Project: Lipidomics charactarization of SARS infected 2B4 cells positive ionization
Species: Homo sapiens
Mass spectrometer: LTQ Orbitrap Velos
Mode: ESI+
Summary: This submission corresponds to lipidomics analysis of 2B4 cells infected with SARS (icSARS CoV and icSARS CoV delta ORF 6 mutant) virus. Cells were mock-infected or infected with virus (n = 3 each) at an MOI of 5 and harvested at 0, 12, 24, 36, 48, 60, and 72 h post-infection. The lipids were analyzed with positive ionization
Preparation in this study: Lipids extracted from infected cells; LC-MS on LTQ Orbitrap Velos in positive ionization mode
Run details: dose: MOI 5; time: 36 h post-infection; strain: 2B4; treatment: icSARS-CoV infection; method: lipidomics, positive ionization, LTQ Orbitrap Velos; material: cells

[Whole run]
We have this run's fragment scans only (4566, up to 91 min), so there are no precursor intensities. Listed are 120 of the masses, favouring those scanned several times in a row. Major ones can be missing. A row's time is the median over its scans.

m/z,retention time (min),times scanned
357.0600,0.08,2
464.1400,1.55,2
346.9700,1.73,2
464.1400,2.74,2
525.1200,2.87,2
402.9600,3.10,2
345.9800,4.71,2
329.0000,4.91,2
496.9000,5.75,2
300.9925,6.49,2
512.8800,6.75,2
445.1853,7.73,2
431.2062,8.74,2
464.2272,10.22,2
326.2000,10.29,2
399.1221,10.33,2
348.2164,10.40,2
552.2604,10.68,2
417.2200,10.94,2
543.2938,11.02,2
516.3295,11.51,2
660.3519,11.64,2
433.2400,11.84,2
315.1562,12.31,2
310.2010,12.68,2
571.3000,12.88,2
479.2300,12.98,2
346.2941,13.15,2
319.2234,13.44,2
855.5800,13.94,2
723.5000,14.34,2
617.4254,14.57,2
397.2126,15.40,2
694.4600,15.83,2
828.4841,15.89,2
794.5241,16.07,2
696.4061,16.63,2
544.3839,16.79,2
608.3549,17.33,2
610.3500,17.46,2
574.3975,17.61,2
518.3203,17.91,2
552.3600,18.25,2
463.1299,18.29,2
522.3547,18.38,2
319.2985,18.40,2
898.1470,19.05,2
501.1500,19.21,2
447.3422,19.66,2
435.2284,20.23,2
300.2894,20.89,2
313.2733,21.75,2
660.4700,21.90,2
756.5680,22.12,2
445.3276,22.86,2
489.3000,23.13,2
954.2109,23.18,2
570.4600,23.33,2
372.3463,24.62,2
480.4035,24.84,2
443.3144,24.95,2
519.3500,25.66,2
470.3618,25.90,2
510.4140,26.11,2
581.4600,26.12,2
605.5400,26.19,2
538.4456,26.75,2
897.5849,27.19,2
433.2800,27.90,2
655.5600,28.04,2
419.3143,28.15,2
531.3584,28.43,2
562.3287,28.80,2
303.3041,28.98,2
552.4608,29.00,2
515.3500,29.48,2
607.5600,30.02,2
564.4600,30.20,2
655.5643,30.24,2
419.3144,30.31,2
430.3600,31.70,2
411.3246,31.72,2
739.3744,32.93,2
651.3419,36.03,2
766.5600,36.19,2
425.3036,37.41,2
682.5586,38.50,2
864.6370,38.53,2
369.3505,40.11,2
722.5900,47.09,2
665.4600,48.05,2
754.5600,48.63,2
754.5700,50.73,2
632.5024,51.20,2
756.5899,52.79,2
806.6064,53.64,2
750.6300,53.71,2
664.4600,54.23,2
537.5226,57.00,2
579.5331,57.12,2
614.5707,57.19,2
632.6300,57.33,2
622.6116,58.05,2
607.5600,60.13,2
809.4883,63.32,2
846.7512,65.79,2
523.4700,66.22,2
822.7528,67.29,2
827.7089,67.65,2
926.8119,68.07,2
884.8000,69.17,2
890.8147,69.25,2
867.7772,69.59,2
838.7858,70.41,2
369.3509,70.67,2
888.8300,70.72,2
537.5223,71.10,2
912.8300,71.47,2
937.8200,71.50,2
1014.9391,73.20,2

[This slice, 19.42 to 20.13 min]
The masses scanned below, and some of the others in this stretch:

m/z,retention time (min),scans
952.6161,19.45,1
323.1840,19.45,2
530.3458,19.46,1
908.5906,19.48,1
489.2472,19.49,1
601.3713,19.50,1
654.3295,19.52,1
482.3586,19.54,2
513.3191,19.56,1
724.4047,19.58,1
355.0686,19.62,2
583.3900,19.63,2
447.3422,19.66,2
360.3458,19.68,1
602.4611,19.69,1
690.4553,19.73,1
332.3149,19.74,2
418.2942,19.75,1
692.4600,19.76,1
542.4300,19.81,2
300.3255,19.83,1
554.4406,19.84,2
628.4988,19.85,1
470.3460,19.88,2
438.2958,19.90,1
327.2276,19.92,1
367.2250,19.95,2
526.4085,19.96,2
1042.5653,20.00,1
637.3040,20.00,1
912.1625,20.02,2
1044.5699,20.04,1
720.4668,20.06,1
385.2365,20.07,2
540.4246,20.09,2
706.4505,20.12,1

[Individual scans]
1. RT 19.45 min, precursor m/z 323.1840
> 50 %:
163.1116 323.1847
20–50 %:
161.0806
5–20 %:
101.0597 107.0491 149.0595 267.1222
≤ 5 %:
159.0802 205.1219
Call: Ion formula probably C18H27O5+. (p = 0.60).
Assigned peaks: 323.1847 = precursor; 267.1222 = C14H19O5+; 163.1116 = C11H15O+; 161.0806 = C7H13O4+; 149.0595 = C9H9O2+; 107.0491 = C7H7O+; 101.0597 = C5H9O2+
Ranked candidates for C18H26O5 [M+H]+: CC(C)(C)c1cc(CCC(=O)OCC2(CO)COC2)ccc1O (in silico): 0.14; other: 0.86

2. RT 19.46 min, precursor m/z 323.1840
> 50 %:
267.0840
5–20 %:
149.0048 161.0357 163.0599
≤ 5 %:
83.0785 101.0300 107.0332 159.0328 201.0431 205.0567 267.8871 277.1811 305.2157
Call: Ion formula probably C18H27O5+. A better scan would help confirm this. Much of the strong signal is not assigned to this ion.

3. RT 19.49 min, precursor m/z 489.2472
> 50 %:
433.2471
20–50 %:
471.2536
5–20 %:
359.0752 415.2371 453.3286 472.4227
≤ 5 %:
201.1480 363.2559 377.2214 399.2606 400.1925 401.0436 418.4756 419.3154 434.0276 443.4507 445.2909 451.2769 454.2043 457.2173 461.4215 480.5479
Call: Ion formula probably C27H37O8+. This ion alone may not settle the call. Much of the strong signal is not assigned to this ion.

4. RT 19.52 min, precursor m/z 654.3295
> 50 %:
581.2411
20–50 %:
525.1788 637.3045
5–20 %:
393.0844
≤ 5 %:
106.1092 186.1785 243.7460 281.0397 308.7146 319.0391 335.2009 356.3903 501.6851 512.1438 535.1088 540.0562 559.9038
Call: Ion formula probably C33H54NO8P2+. (p = 0.58).
Assigned peaks: 637.3045 = C33H51O8P2+; 581.2411 = C29H43O8P2+; 525.1788 = C25H35O8P2+; 393.0844 = C15H23O8P2+
Ranked candidates for C33H50O8P2 [M+NH4]+: CC(C)(C)c1ccc(OP2(=O)OCC3(CO2)COP(=O)(Oc2ccc(C(C)(C)C)cc2C(C)(C)C)OC3)c(C(C)(C)C)c1: 0.33; other: 0.67

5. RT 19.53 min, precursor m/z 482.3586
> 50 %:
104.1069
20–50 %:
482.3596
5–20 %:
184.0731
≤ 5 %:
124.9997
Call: Probably LPC O-16:0, C24H52NO6P, as [M+H]+. (p = 0.84).
Assigned peaks: 482.3596 = precursor; 184.0731 = C5H15NO4P+; 104.1069 = C5H14NO+

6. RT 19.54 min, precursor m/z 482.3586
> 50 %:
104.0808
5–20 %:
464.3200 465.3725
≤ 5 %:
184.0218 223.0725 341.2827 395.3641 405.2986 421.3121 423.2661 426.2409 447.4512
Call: Composition C24H53NO6P+; not identified further. A better scan would help confirm this. Much of the strong signal is not assigned to this ion.

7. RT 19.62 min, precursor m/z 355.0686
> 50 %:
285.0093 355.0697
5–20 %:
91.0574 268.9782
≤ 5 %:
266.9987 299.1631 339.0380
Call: Reads as siloxane background ion. (p = 0.95)

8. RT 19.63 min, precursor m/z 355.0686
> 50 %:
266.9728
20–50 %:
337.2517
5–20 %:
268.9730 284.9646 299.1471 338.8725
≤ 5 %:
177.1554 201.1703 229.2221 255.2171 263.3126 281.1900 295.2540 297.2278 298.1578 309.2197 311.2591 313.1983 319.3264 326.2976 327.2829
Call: Reads as inorganic or metal-containing ion. A better scan would help confirm this. (p = 0.78)

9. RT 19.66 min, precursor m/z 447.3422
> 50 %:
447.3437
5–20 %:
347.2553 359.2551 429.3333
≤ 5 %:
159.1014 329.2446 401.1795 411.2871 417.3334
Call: Ion formula probably C26H48NaO4+. A better scan would help confirm this. (p = 0.65).
Assigned peaks: 447.3437 = precursor; 429.3333 = C26H46NaO3+; 417.3334 = C25H46NaO3+; 359.2551 = C21H36NaO3+; 347.2553 = C20H36NaO3+; 329.2446 = C20H34NaO2+; 159.1014 = C8H15O3+

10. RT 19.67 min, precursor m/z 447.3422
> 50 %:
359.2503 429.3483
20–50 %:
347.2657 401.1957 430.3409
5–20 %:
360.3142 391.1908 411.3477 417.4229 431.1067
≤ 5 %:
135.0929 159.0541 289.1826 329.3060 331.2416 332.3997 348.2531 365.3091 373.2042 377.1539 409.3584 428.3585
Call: Ion formula probably C26H48NaO4+. A better scan would help confirm this. Much of the strong signal is not assigned to this ion.

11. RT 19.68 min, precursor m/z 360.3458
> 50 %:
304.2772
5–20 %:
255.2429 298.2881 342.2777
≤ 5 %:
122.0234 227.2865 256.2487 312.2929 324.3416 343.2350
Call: Ion formula probably C21H46NO3+. A better scan would help confirm this. Much of the strong signal is not assigned to this ion.

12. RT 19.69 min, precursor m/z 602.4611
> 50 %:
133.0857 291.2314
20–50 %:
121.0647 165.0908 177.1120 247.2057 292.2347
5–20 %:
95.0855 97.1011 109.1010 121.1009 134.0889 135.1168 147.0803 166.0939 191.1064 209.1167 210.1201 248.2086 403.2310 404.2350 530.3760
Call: Likely formula C33H60O8 ([M+NH4]+, ion C33H64NO8+). (p = 0.89).
Assigned peaks: 403.2310 = C20H35O8+; 291.2314 = C19H31O2+; 247.2057 = C17H27O+; 209.1167 = C12H17O3+; 191.1064 = C12H15O2+; 165.0908 = C10H13O2+; 147.0803 = C10H11O+; 135.1168 = C10H15+; 121.1009 = C9H13+; 121.0647 = C8H9O+; 109.1010 = C8H13+; 97.1011 = C7H13+; 95.0855 = C7H11+

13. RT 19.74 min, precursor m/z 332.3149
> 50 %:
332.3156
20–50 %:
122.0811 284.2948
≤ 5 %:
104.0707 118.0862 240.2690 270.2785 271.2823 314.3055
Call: Likely formula C19H41NO3 ([M+H]+, ion C19H42NO3+). (p = 0.78).
Assigned peaks: 332.3156 = precursor; 314.3055 = C19H40NO2+; 284.2948 = C18H38NO+; 122.0811 = C4H12NO3+; 118.0862 = C5H12NO2+
Ranked candidates for C19H41NO3 [M+H]+: CCCCCCCCCCCCCCC[N+]([O-])(CCO)CCO (in silico): 0.20; other: 0.80

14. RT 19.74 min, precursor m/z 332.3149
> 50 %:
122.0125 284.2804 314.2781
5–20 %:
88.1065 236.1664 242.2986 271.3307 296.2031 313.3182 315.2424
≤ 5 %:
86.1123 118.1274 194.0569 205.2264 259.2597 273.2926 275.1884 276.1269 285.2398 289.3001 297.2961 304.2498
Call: Ion formula probably C19H42NO3+. A better scan would help confirm this. Much of the strong signal is not assigned to this ion.

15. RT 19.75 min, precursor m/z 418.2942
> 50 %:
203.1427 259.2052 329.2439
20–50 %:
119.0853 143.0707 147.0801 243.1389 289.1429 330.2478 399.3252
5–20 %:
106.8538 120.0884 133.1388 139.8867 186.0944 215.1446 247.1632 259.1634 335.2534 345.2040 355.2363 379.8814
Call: Ion formula probably C25H40NO4+. A better scan would help confirm this. (p = 0.83).
Assigned peaks: 345.2040 = C21H29O4+; 289.1429 = C17H21O4+; 259.2052 = C18H27O+; 243.1389 = C16H19O2+; 203.1427 = C14H19O+; 147.0801 = C10H11O+; 143.0707 = C7H11O3+; 119.0853 = C9H11+

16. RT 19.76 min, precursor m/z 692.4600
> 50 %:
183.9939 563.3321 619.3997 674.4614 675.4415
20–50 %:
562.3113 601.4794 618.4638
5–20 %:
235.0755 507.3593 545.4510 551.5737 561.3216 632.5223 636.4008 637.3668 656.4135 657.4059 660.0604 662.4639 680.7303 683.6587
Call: Ion formula probably C41H62N3O6+. A better scan would help confirm this.

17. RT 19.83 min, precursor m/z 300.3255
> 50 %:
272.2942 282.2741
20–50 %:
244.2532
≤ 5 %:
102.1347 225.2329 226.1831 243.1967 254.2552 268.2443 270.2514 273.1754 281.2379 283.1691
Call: Ion formula probably C19H42NO+. (p = 0.74).
Assigned peaks: 272.2942 = C17H38NO+

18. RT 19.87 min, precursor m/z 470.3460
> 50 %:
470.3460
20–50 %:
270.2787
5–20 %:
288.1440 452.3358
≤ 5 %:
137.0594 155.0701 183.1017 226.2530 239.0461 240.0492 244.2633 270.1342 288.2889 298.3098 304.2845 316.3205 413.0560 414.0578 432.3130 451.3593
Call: Best formula C26H47NO6 as [M+H]+; not identified further.
Assigned peaks: 470.3460 = precursor; 452.3358 = C26H46NO5+; 316.3205 = C19H42NO2+; 288.2889 = C17H38NO2+; 288.1440 = C13H22NO6+; 270.2787 = C17H36NO+; 270.1342 = C13H20NO5+; 226.2530 = C15H32N+

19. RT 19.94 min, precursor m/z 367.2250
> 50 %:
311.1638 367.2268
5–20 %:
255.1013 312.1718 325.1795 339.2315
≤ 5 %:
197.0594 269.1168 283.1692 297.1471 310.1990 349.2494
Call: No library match. Formula candidates: C24H31O3+ 0.89. Under C24H31O3+: peaks explained: 339.2315 C23H31O2+, 325.1795 C21H25O3+, 311.1638 C20H23O3+, 255.1013 C16H15O3+. Precursor loses C3H6 to 325.1795, C4H8 to 311.1638.

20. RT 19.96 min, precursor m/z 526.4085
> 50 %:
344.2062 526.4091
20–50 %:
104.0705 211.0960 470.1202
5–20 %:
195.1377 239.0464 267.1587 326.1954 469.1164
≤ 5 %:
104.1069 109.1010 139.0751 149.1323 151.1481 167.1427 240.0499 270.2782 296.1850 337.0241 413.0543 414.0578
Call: Formula only (level 4): C30H55NO6, [M+H]+.
Assigned peaks: 526.4091 = precursor; 344.2062 = C17H30NO6+; 326.1954 = C17H28NO5+; 270.2782 = C17H36NO+; 267.1587 = C15H23O4+; 211.0960 = C11H15O4+; 195.1377 = C12H19O2+; 151.1481 = C11H19+; 109.1010 = C8H13+; 104.1069 = C5H14NO+; 104.0705 = C4H10NO2+

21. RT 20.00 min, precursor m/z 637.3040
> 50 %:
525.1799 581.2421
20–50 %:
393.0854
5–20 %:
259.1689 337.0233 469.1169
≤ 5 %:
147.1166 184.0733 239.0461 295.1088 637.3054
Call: Tentatively CC(C)(C)c1ccc(OP2(=O)OCC3(CO2)COP(=O)(Oc2ccc(C(C)(C)C)cc2C(C)(C)C)OC3)c(C(C)(C)C)c1 (C33H50O8P2, [M+H]+). A better scan would help confirm this. (p = 0.60).
Assigned peaks: 637.3054 = precursor; 581.2421 = C29H43O8P2+; 525.1799 = C25H35O8P2+; 469.1169 = C21H27O8P2+; 393.0854 = C15H23O8P2+; 337.0233 = C11H15O8P2+; 259.1689 = C17H23O2+
Ranked candidates for C33H50O8P2 [M+H]+: CC(C)(C)c1ccc(OP2(=O)OCC3(CO2)COP(=O)(Oc2ccc(C(C)(C)C)cc2C(C)(C)C)OC3)c(C(C)(C)C)c1: 0.60; other: 0.40

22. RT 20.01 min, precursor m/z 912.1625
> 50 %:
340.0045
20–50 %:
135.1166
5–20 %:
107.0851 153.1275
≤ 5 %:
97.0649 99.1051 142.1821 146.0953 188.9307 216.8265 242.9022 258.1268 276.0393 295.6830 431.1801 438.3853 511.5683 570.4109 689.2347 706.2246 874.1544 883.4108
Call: Tentatively 3-Hydroxy-3-methylglutaryl-CoA, CC(O)(CC(=O)O)CC(=O)SCCNC(=O)CCNC(=O)C(O)C(C)(C)COP(=O)(O)OP(=O)(O)OCC1OC(n2cnc3c(N)ncnc32)C(O)C1OP(=O)(O)O or a related isomer (C27H44N7O20P3S, [M+H]+). (p = 0.53).
Assigned peaks: 153.1275 = C10H17O+; 135.1166 = C10H15+; 107.0851 = C8H11+
Ranked candidates for C27H44N7O20P3S [M+H]+: 3-Hydroxy-3-methylglutaryl-CoA, CC(O)(CC(=O)O)CC(=O)SCCNC(=O)CCNC(=O)C(O)C(C)(C)COP(=O)(O)OP(=O)(O)OCC1OC(n2cnc3c(N)ncnc32)C(O)C1OP(=O)(O)O: 0.37; other: 0.63

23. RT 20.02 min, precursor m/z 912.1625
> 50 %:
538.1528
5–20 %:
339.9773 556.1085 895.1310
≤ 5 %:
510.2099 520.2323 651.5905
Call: Tentatively 3-Hydroxy-3-methylglutaryl-CoA, CC(O)(CC(=O)O)CC(=O)SCCNC(=O)CCNC(=O)C(O)C(C)(C)COP(=O)(O)OP(=O)(O)OCC1OC(n2cnc3c(N)ncnc32)C(O)C1OP(=O)(O)O (C27H44N7O20P3S, [M+H]+). A better scan would help confirm this. (p = 0.53).
Ranked candidates for C27H44N7O20P3S [M+H]+: 3-Hydroxy-3-methylglutaryl-CoA, CC(O)(CC(=O)O)CC(=O)SCCNC(=O)CCNC(=O)C(O)C(C)(C)COP(=O)(O)OP(=O)(O)OCC1OC(n2cnc3c(N)ncnc32)C(O)C1OP(=O)(O)O: 0.53; 3-Hydroxyadipyl-CoA, CC(C)(COP(=O)(O)OP(=O)(O)OCC1OC(n2cnc3c(N)ncnc32)C(O)C1OP(=O)(O)O)C(O)C(=O)NCCC(=O)NCCSC(=O)CC(O)CCC(=O)O: 0.06; other: 0.41

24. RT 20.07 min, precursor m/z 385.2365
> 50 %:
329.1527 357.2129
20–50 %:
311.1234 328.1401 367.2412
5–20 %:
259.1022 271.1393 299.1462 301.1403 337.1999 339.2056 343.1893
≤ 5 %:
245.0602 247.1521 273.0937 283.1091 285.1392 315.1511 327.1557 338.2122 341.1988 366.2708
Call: Ion formula probably C24H33O4+. A better scan would help confirm this. Much of the strong signal is not assigned to this ion.

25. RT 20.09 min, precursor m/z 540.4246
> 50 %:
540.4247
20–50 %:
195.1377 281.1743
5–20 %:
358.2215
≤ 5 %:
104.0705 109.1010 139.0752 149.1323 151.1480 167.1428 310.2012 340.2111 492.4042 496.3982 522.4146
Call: Ion formula probably C31H58NO6+. (p = 0.67).
Assigned peaks: 540.4247 = precursor; 492.4042 = C30H54NO4+; 358.2215 = C18H32NO6+; 281.1743 = C16H25O4+; 195.1377 = C12H19O2+; 151.1480 = C11H19+; 139.0752 = C8H11O2+; 109.1010 = C8H13+

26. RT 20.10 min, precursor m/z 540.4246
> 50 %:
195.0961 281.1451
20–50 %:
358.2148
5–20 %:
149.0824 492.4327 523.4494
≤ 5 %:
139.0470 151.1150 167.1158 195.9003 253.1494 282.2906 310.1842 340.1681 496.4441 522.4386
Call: Ion formula probably C31H58NO6+. A better scan would help confirm this. Much of the strong signal is not assigned to this ion.

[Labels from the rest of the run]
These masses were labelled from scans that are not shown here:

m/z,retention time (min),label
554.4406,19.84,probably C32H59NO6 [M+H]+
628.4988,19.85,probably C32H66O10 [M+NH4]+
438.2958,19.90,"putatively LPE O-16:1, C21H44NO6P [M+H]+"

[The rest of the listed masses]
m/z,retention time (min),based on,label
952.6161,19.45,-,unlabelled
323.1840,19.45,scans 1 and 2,tentatively C18H27O5+
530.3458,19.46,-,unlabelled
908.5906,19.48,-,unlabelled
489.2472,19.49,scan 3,tentatively C27H37O8+ (the spectrum may be mixed)
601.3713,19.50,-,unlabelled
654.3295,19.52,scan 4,tentatively C33H54NO8P2+
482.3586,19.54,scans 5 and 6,"likely LPC O-16:0, C24H52NO6P [M+H]+"
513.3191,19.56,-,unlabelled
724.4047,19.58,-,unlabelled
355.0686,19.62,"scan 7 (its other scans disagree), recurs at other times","probably a siloxane background ion (perhaps background, or a peak's tail)"
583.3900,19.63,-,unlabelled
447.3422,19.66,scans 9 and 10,tentatively C26H48NaO4+
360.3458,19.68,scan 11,tentatively C21H46NO3+ (the spectrum may be mixed)
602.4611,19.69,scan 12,probably C33H60O8 [M+NH4]+
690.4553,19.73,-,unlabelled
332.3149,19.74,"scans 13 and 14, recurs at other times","probably C19H41NO3 [M+H]+ (perhaps background, or a peak's tail)"
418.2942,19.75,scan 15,tentatively C25H40NO4+
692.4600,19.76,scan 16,tentatively C41H62N3O6+
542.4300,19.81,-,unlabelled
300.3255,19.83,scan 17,tentatively C19H42NO+
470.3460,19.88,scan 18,probably C26H47NO6 [M+H]+
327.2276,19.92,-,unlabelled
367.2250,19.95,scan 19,unlabelled
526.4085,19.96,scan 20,probably C30H55NO6 [M+H]+
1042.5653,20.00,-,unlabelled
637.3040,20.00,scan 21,"tentatively CC(C)(C)c1ccc(OP2(=O)OCC3(CO2)COP(=O)(Oc2ccc(C(C)(C)C)cc2C(C)(C)C)OC3)c(C(C)(C)C)c1, C33H50O8P2 [M+H]+, usually a lab contaminant"
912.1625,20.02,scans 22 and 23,"tentatively 3-Hydroxy-3-methylglutaryl-CoA or an isomer, C27H44N7O20P3S [M+H]+"
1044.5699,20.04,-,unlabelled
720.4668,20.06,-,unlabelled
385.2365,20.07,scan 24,tentatively C24H33O4+ (the spectrum may be mixed)
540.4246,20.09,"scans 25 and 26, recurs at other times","tentatively C31H58NO6+ (perhaps background, or a peak's tail)"
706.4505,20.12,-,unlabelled